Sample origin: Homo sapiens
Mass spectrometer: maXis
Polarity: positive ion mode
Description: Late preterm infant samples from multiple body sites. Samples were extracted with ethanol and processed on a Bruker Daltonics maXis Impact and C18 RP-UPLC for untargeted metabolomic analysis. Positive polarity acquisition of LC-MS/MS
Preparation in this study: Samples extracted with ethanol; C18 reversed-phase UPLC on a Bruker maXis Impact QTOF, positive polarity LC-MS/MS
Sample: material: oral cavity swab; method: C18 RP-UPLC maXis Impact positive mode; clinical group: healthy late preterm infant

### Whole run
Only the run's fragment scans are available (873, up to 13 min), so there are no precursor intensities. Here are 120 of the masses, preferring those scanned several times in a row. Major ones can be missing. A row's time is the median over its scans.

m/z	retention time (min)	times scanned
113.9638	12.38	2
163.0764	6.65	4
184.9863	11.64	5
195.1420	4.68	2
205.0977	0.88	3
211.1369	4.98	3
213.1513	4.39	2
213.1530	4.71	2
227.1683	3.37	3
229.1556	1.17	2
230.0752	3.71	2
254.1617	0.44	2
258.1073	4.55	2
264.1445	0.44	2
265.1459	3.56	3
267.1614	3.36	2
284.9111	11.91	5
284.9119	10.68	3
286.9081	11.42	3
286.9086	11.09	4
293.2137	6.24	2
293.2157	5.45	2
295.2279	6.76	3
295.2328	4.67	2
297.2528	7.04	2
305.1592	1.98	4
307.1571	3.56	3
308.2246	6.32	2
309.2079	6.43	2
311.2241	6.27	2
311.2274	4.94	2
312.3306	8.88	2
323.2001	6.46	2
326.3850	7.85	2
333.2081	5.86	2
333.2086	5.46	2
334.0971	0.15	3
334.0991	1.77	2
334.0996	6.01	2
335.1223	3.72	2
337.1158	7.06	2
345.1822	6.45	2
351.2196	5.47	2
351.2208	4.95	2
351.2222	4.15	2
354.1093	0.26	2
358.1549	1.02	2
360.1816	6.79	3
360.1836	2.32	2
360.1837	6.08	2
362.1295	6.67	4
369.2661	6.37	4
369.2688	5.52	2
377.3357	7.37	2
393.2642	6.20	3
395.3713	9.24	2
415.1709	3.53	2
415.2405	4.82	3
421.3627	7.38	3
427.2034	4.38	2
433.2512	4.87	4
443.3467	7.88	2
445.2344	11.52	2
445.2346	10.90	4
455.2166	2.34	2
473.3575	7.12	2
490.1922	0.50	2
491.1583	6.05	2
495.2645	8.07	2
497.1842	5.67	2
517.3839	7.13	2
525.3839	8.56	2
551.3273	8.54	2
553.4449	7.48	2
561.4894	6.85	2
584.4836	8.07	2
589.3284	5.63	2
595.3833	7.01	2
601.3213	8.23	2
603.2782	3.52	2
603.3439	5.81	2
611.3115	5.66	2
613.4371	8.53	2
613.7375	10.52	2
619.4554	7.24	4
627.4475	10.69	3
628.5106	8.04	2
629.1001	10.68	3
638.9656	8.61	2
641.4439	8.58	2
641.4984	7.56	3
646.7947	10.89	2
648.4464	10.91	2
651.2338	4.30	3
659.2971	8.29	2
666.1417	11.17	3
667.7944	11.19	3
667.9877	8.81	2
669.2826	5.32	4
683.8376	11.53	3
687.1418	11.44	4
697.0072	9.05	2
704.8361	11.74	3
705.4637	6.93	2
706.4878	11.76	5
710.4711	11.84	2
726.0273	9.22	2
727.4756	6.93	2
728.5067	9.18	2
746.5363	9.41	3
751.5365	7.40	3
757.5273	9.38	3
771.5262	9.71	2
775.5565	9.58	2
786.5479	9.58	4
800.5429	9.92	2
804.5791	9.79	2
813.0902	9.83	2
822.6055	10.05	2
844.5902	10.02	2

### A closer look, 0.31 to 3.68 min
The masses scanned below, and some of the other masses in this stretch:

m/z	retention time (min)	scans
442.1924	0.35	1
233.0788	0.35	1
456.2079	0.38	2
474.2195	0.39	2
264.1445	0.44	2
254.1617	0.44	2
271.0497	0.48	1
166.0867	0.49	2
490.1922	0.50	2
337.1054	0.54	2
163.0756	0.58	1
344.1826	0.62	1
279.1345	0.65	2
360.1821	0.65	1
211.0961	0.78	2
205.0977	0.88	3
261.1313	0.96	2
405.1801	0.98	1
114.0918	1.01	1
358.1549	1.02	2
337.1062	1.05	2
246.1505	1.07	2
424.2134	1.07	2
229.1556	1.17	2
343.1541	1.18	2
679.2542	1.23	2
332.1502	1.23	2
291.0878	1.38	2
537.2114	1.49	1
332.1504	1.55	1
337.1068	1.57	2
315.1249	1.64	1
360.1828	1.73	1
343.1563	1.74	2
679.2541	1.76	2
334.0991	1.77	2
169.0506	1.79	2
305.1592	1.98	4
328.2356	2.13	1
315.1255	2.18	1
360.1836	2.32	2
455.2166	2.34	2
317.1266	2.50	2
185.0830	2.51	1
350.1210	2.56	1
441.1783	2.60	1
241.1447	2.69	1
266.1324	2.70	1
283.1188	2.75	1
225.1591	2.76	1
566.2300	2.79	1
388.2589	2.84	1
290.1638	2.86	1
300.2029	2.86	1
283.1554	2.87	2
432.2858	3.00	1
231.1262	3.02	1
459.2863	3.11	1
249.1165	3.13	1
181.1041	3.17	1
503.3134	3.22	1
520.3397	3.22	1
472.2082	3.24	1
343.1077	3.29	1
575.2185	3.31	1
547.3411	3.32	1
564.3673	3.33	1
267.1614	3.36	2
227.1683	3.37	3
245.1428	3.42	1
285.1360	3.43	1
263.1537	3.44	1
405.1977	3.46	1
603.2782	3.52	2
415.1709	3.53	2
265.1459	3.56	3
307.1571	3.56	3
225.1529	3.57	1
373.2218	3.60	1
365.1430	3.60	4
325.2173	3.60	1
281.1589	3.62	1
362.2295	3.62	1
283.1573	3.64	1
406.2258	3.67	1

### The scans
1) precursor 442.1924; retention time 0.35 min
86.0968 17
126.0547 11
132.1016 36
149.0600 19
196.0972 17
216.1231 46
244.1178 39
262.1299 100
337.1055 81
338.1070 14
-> C17H32NO12+; most likely C17H31NO12 as [M+H]+. No structure assigned.
Annotated peaks: 86.0968 = C5H12N+; 126.0547 = C6H8NO2+; 132.1016 = C6H14NO2+; 149.0600 = C9H9O2+; 196.0972 = C10H14NO3+; 216.1231 = C10H18NO4+; 244.1178 = C11H18NO5+; 262.1299 = C11H20NO6+

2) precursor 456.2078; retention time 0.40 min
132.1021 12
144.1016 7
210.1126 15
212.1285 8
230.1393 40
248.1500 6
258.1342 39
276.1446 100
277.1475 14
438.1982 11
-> C18H34NO12+; most likely C18H33NO12 as [M+H]+. No structure assigned.
Annotated peaks: 132.1021 = C6H14NO2+; 144.1016 = C7H14NO2+; 210.1126 = C11H16NO3+; 212.1285 = C11H18NO3+; 230.1393 = C11H20NO4+; 248.1500 = C11H22NO5+; 258.1342 = C12H20NO5+; 276.1446 = C12H22NO6+; 438.1982 = C18H32NO11+
Chance of each structure for C18H33NO12 [M+H]+: CC(C)CC(NCC1(O)OCC(O)C(OC2OC(CO)C(O)C(O)C2O)C1O)C(=O)O 23%; CC(C)CC(NCC1(O)OC(CO)C(OC2OC(CO)C(O)C(O)C2O)C1O)C(=O)O 13%; something else 64%

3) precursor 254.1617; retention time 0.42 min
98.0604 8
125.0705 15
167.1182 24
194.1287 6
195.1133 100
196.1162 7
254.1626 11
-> [M+H]+ of C11H19N5O2; a weak lead is Verpacamide A, NC(N)=NCCCC1NC(=O)C2CCCN2C1=O or something close to it. Likely class: Carboxylic acids and derivatives.
Annotated peaks: 98.0604 = C5H8NO+; 125.0705 = C6H9N2O+; 167.1182 = C9H15N2O+; 194.1287 = C10H16N3O+; 195.1133 = C10H15N2O2+; 254.1626 = C11H20N5O2+ precursor

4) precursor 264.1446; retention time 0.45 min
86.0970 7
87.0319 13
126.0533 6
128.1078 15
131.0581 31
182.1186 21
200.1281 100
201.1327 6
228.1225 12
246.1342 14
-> C11H22NO6+; most likely C11H21NO6 as [M+H]+. No structure assigned.
Annotated peaks: 86.0970 = C5H12N+; 128.1078 = C7H14NO+; 182.1186 = C10H16NO2+; 200.1281 = C10H18NO3+; 228.1225 = C11H18NO4+; 246.1342 = C11H20NO5+
Chance of each structure for C11H21NO6 [M+H]+: CC(C)CC(NCC(=O)C(O)C(O)CO)C(=O)O 19%; CC(C)CC(NCC1(O)OCC(O)C1O)C(=O)O (in silico) 16%; something else 65%

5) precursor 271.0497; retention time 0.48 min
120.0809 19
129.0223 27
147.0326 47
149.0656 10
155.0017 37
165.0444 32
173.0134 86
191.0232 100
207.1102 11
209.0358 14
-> Reads as metal adduct ion.

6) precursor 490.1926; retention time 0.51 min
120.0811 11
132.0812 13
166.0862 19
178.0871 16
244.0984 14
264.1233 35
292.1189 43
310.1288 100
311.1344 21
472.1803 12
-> C21H32NO12+; most likely C21H31NO12 as [M+H]+. No structure assigned. Likely class: Carboxylic acids and derivatives.
Annotated peaks: 120.0811 = C8H10N+; 132.0812 = C9H10N+; 166.0862 = C9H12NO2+; 178.0871 = C10H12NO2+; 244.0984 = C14H14NO3+; 264.1233 = C14H18NO4+; 292.1189 = C15H18NO5+; 310.1288 = C15H20NO6+; 472.1803 = C21H30NO11+
Chance of each structure for C21H31NO12 [M+H]+: O=C(O)C(Cc1ccccc1)NCC1(O)OCC(O)C(OC2OC(CO)C(O)C(O)C2O)C1O 24%; O=C(O)C(Cc1ccccc1)NCC1(O)OC(CO)C(OC2OC(CO)C(O)C(O)C2O)C1O (in silico) 6%; something else 70%

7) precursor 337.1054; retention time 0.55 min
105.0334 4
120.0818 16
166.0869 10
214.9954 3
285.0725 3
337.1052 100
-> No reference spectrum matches. Ranked ion formulas (unconfirmed): C15H17N2O7+ 0.31. Small ions: 120.0818 C8H10N+. Commonly read as 120.0818 (phenylalanine immonium), though other structures fit.

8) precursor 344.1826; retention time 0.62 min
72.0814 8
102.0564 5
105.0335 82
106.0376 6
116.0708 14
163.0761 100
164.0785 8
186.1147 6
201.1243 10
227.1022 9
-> C15H26N3O6+; most likely C15H25N3O6 as [M+H]+. No structure assigned. Likely class: Carboxylic acids and derivatives.
Annotated peaks: 72.0814 = C4H10N+; 102.0564 = C4H8NO2+; 105.0335 = C7H5O+; 116.0708 = C5H10NO2+; 163.0761 = C10H11O2+; 186.1147 = C9H16NO3+; 201.1243 = C9H17N2O3+; 227.1022 = C10H15N2O4+
Chance of each structure for C15H25N3O6 [M+H]+: Glu-Val-Pro, CC(C)C(NC(=O)C(N)CCC(=O)O)C(=O)N1CCCC1C(=O)O 48%; something else 52%

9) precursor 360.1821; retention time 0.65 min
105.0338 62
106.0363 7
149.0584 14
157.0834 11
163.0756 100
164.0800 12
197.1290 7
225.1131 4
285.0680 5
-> Tentatively Di(propylene glycol) dibenzoate, CC(COCC(C)OC(=O)c1ccccc1)OC(=O)c1ccccc1 (C20H22O5, [M+NH4]+).
Annotated peaks: 105.0338 = C7H5O+; 163.0756 = C10H11O2+; 225.1131 = C12H17O4+
Chance of each structure for C20H22O5 [M+NH4]+: Di(propylene glycol) dibenzoate, CC(COCC(C)OC(=O)c1ccccc1)OC(=O)c1ccccc1 62%; 2-(2-benzoyloxypropoxy)propyl benzoate, CC(COC(=O)c1ccccc1)OCC(C)OC(=O)c1ccccc1 14%; 2-(1-benzoyloxypropan-2-yloxy)propyl benzoate, CC(COC(=O)c1ccccc1)OC(C)COC(=O)c1ccccc1 6%; 3-(3-benzoyloxypropoxy)propyl benzoate, O=C(OCCCOCCCOC(=O)c1ccccc1)c1ccccc1 4%; something else 14%

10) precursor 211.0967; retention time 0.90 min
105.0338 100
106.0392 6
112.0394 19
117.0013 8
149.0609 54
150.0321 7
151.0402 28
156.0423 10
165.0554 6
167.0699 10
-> Likely 2-(2-Hydroxyethoxy)ethyl benzoate, O=C(OCCOCCO)c1ccccc1 (C11H14O4, [M+H]+). Likely class: Benzene and substituted derivatives. This scan alone may not settle the call.
Annotated peaks: 105.0338 = C7H5O+ benzoyl; 149.0609 = C9H9O2+ (*CCOC(=O)c1ccccc1); 151.0402 = C8H7O3+; 156.0423 = C7H8O4+•; 165.0554 = C9H9O3+; 167.0699 = C9H11O3+
Chance of each structure for C11H14O4 [M+H]+: 2-(2-Hydroxyethoxy)ethyl benzoate, O=C(OCCOCCO)c1ccccc1 71%; something else 29%

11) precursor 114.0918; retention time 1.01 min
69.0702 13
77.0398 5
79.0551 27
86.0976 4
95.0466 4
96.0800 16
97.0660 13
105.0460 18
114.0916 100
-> Composition C6H12NO+; not identified further.
Annotated peaks: 69.0702 = C5H9+; 79.0551 = C6H7+; 86.0976 = C5H12N+; 96.0800 = C6H10N+; 97.0660 = C6H9O+; 114.0916 = C6H12NO+ precursor

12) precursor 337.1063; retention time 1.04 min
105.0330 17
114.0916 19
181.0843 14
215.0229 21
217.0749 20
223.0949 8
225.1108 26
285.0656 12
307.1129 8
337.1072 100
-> Tentative composition C18H18NaO5+. This scan alone may not settle the call.

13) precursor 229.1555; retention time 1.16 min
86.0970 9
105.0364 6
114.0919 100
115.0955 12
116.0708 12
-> C11H21N2O3+; most likely C11H20N2O3 as [M+H]+. No structure assigned.
Annotated peaks: 86.0970 = C5H12N+; 114.0919 = C6H12NO+; 116.0708 = C5H10NO2+

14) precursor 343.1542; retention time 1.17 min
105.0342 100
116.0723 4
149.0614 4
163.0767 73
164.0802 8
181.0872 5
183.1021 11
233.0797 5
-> Tentatively Di(propylene glycol) dibenzoate, CC(COCC(C)OC(=O)c1ccccc1)OC(=O)c1ccccc1 (C20H22O5, [M+H]+). Likely class: Benzene and substituted derivatives.
Annotated peaks: 105.0342 = C7H5O+; 149.0614 = C9H9O2+; 163.0767 = C10H11O2+; 181.0872 = C10H13O3+; 183.1021 = C10H15O3+
Chance of each structure for C20H22O5 [M+H]+: Di(propylene glycol) dibenzoate, CC(COCC(C)OC(=O)c1ccccc1)OC(=O)c1ccccc1 59%; 2-(2-benzoyloxypropoxy)propyl benzoate, CC(COC(=O)c1ccccc1)OCC(C)OC(=O)c1ccccc1 11%; 3-(3-benzoyloxypropoxy)propyl benzoate, O=C(OCCCOCCCOC(=O)c1ccccc1)c1ccccc1 10%; 2-(1-benzoyloxypropan-2-yloxy)propyl benzoate, CC(COC(=O)c1ccccc1)OC(C)COC(=O)c1ccccc1 9%; something else 11%

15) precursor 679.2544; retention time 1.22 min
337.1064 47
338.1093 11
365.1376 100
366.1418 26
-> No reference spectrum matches. Ranked ion formulas (unconfirmed): C40H39O10+ 0.14.

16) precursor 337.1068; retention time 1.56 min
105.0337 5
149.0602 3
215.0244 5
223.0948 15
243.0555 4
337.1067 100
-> Tentative composition C18H18NaO5+.

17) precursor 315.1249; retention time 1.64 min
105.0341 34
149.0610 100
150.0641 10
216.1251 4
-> Tentatively Diethylene glycol dibenzoate, O=C(OCCOCCOC(=O)c1ccccc1)c1ccccc1 (C18H18O5, [M+H]+).
Annotated peaks: 105.0341 = C7H5O+; 149.0610 = C9H9O2+
Chance of each structure for C18H18O5 [M+H]+: Diethylene glycol dibenzoate, O=C(OCCOCCOC(=O)c1ccccc1)c1ccccc1 56%; something else 44%

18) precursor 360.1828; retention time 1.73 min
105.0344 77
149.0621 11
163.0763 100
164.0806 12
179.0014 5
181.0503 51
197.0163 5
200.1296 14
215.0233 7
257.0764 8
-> Tentatively Di(propylene glycol) dibenzoate, CC(COCC(C)OC(=O)c1ccccc1)OC(=O)c1ccccc1 (C20H22O5, [M+NH4]+). Likely class: Benzene and substituted derivatives.
Annotated peaks: 105.0344 = C7H5O+; 163.0763 = C10H11O2+; 181.0503 = C9H9O4+; 200.1296 = C10H18NO3+
Chance of each structure for C20H22O5 [M+NH4]+: Di(propylene glycol) dibenzoate, CC(COCC(C)OC(=O)c1ccccc1)OC(=O)c1ccccc1 60%; 2-(2-benzoyloxypropoxy)propyl benzoate, CC(COC(=O)c1ccccc1)OCC(C)OC(=O)c1ccccc1 14%; 2-(1-benzoyloxypropan-2-yloxy)propyl benzoate, CC(COC(=O)c1ccccc1)OC(C)COC(=O)c1ccccc1 6%; 3-(3-benzoyloxypropoxy)propyl benzoate, O=C(OCCCOCCCOC(=O)c1ccccc1)c1ccccc1 4%; something else 16%

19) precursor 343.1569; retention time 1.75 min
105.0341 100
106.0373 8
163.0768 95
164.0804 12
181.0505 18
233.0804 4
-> Tentatively Di(propylene glycol) dibenzoate, CC(COCC(C)OC(=O)c1ccccc1)OC(=O)c1ccccc1 (C20H22O5, [M+H]+). Likely class: Benzene and substituted derivatives.
Annotated peaks: 105.0341 = C7H5O+; 163.0768 = C10H11O2+; 181.0505 = C9H9O4+; 233.0804 = C13H13O4+
Chance of each structure for C20H22O5 [M+H]+: Di(propylene glycol) dibenzoate, CC(COCC(C)OC(=O)c1ccccc1)OC(=O)c1ccccc1 60%; 2-(2-benzoyloxypropoxy)propyl benzoate, CC(COC(=O)c1ccccc1)OCC(C)OC(=O)c1ccccc1 11%; 3-(3-benzoyloxypropoxy)propyl benzoate, O=C(OCCCOCCCOC(=O)c1ccccc1)c1ccccc1 10%; 2-(1-benzoyloxypropan-2-yloxy)propyl benzoate, CC(COC(=O)c1ccccc1)OC(C)COC(=O)c1ccccc1 9%; something else 10%

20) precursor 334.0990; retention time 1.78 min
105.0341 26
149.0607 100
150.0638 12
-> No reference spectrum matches. No confident formula.

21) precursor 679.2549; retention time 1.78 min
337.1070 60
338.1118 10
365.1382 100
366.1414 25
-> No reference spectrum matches. Ranked ion formulas (unconfirmed): C40H39O10+ 0.16.

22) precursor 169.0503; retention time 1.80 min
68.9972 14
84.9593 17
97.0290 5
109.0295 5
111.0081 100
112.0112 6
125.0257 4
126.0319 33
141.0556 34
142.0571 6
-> Tentatively 2,6-Dimethoxyquinone, COC1=CC(=O)C=C(OC)C1=O (C8H8O4, [M+H]+). Likely class: Organooxygen compounds.
Annotated peaks: 68.9972 = C3HO2+; 97.0290 = C5H5O2+; 109.0295 = C6H5O2+; 111.0081 = C5H3O3+; 126.0319 = C6H6O3+•; 141.0556 = C7H9O3+
Chance of each structure for C8H8O4 [M+H]+: 2,6-Dimethoxyquinone, COC1=CC(=O)C=C(OC)C1=O 60%; 2,5-Dimethoxy-1,4-benzoquinone, COC1=CC(=O)C(OC)=CC1=O 14%; 4,5-dimethoxycyclohexa-3,5-diene-1,2-dione, COC1=CC(=O)C(=O)C=C1OC 5%; 3,5-dimethoxycyclohexa-3,5-diene-1,2-dione, COC1=CC(=O)C(=O)C(OC)=C1 4%; something else 17%

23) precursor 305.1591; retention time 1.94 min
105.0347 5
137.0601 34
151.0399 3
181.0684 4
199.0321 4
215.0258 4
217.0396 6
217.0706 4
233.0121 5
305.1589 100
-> Likely Hexaethylene glycol, OCCOCCOCCOCCOCCOCCO (C12H26O7, [M+Na]+). This ion alone may not settle the call.
Annotated peaks: 105.0347 = C7H5O+; 137.0601 = C8H9O2+; 217.0706 = C7H14NaO6+; 305.1589 = C12H26NaO7+ precursor

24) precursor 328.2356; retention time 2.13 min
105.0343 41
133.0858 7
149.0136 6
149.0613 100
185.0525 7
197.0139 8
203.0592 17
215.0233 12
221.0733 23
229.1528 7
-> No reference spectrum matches. No confident formula.

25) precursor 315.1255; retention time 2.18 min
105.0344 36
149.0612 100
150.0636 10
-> Tentatively Diethylene glycol dibenzoate, O=C(OCCOCCOC(=O)c1ccccc1)c1ccccc1 (C18H18O5, [M+H]+).
Annotated peaks: 105.0344 = C7H5O+; 149.0612 = C9H9O2+
Chance of each structure for C18H18O5 [M+H]+: Diethylene glycol dibenzoate, O=C(OCCOCCOC(=O)c1ccccc1)c1ccccc1 56%; something else 44%

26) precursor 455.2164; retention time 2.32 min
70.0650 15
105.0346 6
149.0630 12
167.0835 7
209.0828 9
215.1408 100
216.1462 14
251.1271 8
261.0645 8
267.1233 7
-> C20H31N4O8+; most likely C20H30N4O8 as [M+H]+. No structure assigned. Likely class: Polypeptides.
Annotated peaks: 70.0650 = C4H8N+; 105.0346 = C7H5O+; 167.0835 = C8H11N2O2+; 215.1408 = C10H19N2O3+; 267.1233 = C14H19O5+
Chance of each structure for C20H30N4O8 [M+H]+: CC(C)C(NC(=O)C1CCCN1C(=O)C(CCC(=O)O)NC(=O)C1CCC(=O)N1)C(=O)O (in silico) 22%; something else 78%

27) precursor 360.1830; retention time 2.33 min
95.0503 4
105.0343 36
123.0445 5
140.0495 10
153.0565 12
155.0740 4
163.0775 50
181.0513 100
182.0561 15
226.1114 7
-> C20H26NO5+; most likely C20H22O5 as [M+NH4]+. No structure assigned.
Annotated peaks: 95.0503 = C6H7O+; 105.0343 = C7H5O+; 123.0445 = C7H7O2+; 153.0565 = C8H9O3+; 181.0513 = C9H9O4+
Chance of each structure for C20H22O5 [M+NH4]+: Di(propylene glycol) dibenzoate, CC(COCC(C)OC(=O)c1ccccc1)OC(=O)c1ccccc1 9%; 2-(2-benzoyloxypropoxy)propyl benzoate, CC(COC(=O)c1ccccc1)OCC(C)OC(=O)c1ccccc1 4%; 3-(3-benzoyloxypropoxy)propyl benzoate, O=C(OCCCOCCCOC(=O)c1ccccc1)c1ccccc1 4%; something else 83%

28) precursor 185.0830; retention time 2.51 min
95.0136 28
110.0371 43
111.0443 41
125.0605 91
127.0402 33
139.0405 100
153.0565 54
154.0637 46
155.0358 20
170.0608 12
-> Composition C9H13O4+; not identified further. Likely class: Phenols.
Annotated peaks: 95.0136 = C5H3O2+; 110.0371 = C6H6O2+•; 111.0443 = C6H7O2+; 125.0605 = C7H9O2+; 127.0402 = C6H7O3+; 139.0405 = C7H7O3+; 153.0565 = C8H9O3+; 154.0637 = C8H10O3+•; 155.0358 = C7H7O4+

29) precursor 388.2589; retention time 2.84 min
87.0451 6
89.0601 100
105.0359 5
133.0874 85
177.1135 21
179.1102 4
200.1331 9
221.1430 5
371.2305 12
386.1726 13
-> Best structure, with high confidence: Octaethylene glycol, OCCOCCOCCOCCOCCOCCOCCOCCO (C16H34O9, [M+NH4]+). Likely class: Organooxygen compounds.
Annotated peaks: 87.0451 = C4H7O2+; 89.0601 = C4H9O2+ (*CCOCCO); 133.0874 = C6H13O3+ (*CCOCCOCCO); 177.1135 = C8H17O4+ (*CCOCCOCCOCCO); 371.2305 = C16H35O9+
Chance of each structure for C16H34O9 [M+NH4]+: Octaethylene glycol, OCCOCCOCCOCCOCCOCCOCCOCCO 91%; something else 9%

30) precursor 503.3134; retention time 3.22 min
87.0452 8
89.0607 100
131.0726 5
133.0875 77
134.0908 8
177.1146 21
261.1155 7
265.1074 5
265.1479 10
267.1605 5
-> Best structure, with high confidence: undecaethylene glycol, OCCOCCOCCOCCOCCOCCOCCOCCOCCOCCOCCO (C22H46O12, [M+H]+). Likely class: Organooxygen compounds.
Annotated peaks: 87.0452 = C4H7O2+; 89.0607 = C4H9O2+ (*CCOCCO); 133.0875 = C6H13O3+ (*CCOCCOCCO); 265.1074 = C14H17O5+; 267.1605 = C15H23O4+
Chance of each structure for C22H46O12 [M+H]+: undecaethylene glycol, OCCOCCOCCOCCOCCOCCOCCOCCOCCOCCOCCO 92%; something else 8%

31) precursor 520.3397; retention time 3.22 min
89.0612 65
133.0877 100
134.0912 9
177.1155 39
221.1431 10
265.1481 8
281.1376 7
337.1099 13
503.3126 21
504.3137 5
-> Comes out with scan 30, and together they fit one molecule, C22H46O12, as [M+H]+ there and [M+NH4]+ here. So this ion is probably C22H50NO12+.
Annotated peaks: 89.0612 = C4H9O2+; 133.0877 = C6H13O3+; 177.1155 = C11H15NO+•; 281.1376 = C15H21O5+

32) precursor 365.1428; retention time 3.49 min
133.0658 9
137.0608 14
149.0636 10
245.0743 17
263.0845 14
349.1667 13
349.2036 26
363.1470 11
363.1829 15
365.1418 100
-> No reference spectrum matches. No confident formula.

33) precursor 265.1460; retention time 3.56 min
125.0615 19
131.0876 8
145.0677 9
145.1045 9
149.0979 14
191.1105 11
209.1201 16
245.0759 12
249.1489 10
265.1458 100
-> Tentative composition C15H21O4+. This scan alone may not settle the call.

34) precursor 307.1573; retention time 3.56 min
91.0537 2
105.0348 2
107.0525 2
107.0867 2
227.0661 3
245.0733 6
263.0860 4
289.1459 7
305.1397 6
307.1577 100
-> Tentative composition C17H23O5+. This scan alone may not settle the call.

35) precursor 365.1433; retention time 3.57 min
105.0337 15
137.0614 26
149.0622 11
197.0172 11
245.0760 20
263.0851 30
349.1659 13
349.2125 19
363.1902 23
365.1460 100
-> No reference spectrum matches. No confident formula. Small ions: 137.0614 C8H9O2+.

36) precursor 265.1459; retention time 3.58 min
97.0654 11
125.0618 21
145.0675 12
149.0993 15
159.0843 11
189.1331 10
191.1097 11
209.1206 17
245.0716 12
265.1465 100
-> Tentative composition C15H21O4+. This scan alone may not settle the call.

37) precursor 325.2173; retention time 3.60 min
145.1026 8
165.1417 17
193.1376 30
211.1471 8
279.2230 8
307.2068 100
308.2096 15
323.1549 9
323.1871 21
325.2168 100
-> Composition C22H29O2+; not identified further.
Annotated peaks: 145.1026 = C11H13+; 307.2068 = C22H27O+; 325.2168 = C22H29O2+ precursor
Chance of each structure: megestrol, CC(=O)C1(O)CCC2C3C=C(C)C4=CC(=O)CCC4(C)C3CCC21C as [M+H-H2O]+ 12%; CCC12CCC3C4CCC(=O)C=C4C=CC3C1CCC21C=CCO1 as [M+H]+ 4%; CC1c2ccc(C(O)c3ccc(CO)cc3)cc2C(C)(C)C1(C)C as [M+H]+ 3%; something else 81%

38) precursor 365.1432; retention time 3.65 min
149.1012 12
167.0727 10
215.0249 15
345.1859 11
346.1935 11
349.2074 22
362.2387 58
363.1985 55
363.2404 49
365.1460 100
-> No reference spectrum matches. No confident formula.

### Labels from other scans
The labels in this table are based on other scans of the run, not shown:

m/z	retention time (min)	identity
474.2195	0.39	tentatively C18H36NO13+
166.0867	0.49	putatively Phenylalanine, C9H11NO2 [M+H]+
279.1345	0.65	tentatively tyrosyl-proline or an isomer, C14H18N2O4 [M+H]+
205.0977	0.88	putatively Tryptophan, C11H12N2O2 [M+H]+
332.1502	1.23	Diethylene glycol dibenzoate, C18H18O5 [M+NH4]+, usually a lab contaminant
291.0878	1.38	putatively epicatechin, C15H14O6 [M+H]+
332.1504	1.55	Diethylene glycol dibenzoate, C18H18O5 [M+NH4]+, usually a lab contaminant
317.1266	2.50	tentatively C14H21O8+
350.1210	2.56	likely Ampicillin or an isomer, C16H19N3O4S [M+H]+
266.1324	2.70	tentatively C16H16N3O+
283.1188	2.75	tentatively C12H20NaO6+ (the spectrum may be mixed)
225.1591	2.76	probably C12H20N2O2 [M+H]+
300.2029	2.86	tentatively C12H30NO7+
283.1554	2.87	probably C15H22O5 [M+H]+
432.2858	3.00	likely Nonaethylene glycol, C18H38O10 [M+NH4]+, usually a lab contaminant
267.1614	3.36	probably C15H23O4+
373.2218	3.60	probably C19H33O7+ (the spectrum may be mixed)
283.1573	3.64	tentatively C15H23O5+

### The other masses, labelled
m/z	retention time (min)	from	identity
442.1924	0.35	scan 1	probably C17H31NO12 [M+H]+
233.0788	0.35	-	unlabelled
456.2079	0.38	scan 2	probably C18H33NO12 [M+H]+
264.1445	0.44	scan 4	probably C11H21NO6 [M+H]+
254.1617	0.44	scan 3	tentatively Verpacamide A or an isomer, C11H19N5O2 [M+H]+
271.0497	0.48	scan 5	probably a metal adduct ion
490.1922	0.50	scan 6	probably C21H31NO12 [M+H]+
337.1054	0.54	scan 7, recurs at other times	unlabelled (perhaps background, or a peak's tail)
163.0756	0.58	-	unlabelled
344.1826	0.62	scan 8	probably C15H25N3O6 [M+H]+
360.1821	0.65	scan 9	tentatively Di(propylene glycol) dibenzoate, C20H22O5 [M+NH4]+, usually a lab contaminant
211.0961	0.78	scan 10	likely 2-(2-Hydroxyethoxy)ethyl benzoate, C11H14O4 [M+H]+, usually a lab contaminant
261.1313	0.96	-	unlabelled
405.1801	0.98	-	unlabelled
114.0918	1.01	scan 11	C6H12NO+
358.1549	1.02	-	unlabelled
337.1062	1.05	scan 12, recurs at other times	tentatively C18H18NaO5+ (perhaps background, or a peak's tail)
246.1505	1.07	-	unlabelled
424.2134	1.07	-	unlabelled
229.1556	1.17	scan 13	probably C11H20N2O3 [M+H]+
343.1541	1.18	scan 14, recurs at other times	tentatively Di(propylene glycol) dibenzoate, C20H22O5 [M+H]+, usually a lab contaminant (perhaps background, or a peak's tail)
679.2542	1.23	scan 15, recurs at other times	unlabelled (perhaps background, or a peak's tail)
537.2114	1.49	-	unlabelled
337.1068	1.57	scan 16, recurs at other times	tentatively C18H18NaO5+ (perhaps background, or a peak's tail)
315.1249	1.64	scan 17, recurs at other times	tentatively Diethylene glycol dibenzoate, C18H18O5 [M+H]+, usually a lab contaminant (perhaps background, or a peak's tail)
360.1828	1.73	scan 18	tentatively Di(propylene glycol) dibenzoate, C20H22O5 [M+NH4]+, usually a lab contaminant
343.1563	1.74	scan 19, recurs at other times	tentatively Di(propylene glycol) dibenzoate, C20H22O5 [M+H]+, usually a lab contaminant (perhaps background, or a peak's tail)
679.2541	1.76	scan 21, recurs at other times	unlabelled (perhaps background, or a peak's tail)
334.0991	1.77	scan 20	unlabelled
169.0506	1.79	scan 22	tentatively 2,6-Dimethoxyquinone, C8H8O4 [M+H]+
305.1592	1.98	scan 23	likely Hexaethylene glycol, C12H26O7 [M+Na]+, usually a lab contaminant
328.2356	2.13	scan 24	unlabelled
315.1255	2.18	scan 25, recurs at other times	tentatively Diethylene glycol dibenzoate, C18H18O5 [M+H]+, usually a lab contaminant (perhaps background, or a peak's tail)
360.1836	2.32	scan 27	probably C20H22O5 [M+NH4]+
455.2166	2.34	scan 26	probably C20H30N4O8 [M+H]+
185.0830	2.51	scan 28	C9H13O4+
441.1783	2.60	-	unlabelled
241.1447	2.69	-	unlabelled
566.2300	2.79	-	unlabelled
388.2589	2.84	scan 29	Octaethylene glycol, C16H34O9 [M+NH4]+, usually a lab contaminant
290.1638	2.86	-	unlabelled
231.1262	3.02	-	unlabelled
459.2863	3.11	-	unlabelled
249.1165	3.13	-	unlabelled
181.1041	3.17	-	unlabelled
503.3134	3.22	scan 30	undecaethylene glycol, C22H46O12 [M+H]+, usually a lab contaminant
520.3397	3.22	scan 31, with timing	probably [M+NH4]+ of the molecule that gives 503.3134 (undecaethylene glycol), usually a lab contaminant
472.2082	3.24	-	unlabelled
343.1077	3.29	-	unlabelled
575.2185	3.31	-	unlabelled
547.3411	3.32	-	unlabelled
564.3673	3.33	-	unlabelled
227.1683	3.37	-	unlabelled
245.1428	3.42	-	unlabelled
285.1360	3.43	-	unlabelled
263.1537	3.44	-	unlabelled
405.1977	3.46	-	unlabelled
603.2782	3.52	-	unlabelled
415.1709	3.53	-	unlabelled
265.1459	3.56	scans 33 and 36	tentatively C15H21O4+
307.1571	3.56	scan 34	tentatively C17H23O5+
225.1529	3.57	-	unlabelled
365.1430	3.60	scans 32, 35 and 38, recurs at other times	unlabelled (perhaps background, or a peak's tail)
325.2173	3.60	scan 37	C22H29O2+
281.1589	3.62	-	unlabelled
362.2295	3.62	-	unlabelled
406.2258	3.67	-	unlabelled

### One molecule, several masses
- At 3.22 min, 2 masses probably come from one molecule, undecaethylene glycol (C22H46O12), usually a lab contaminant: 503.3134 [M+H]+ and 520.3397 [M+NH4]+.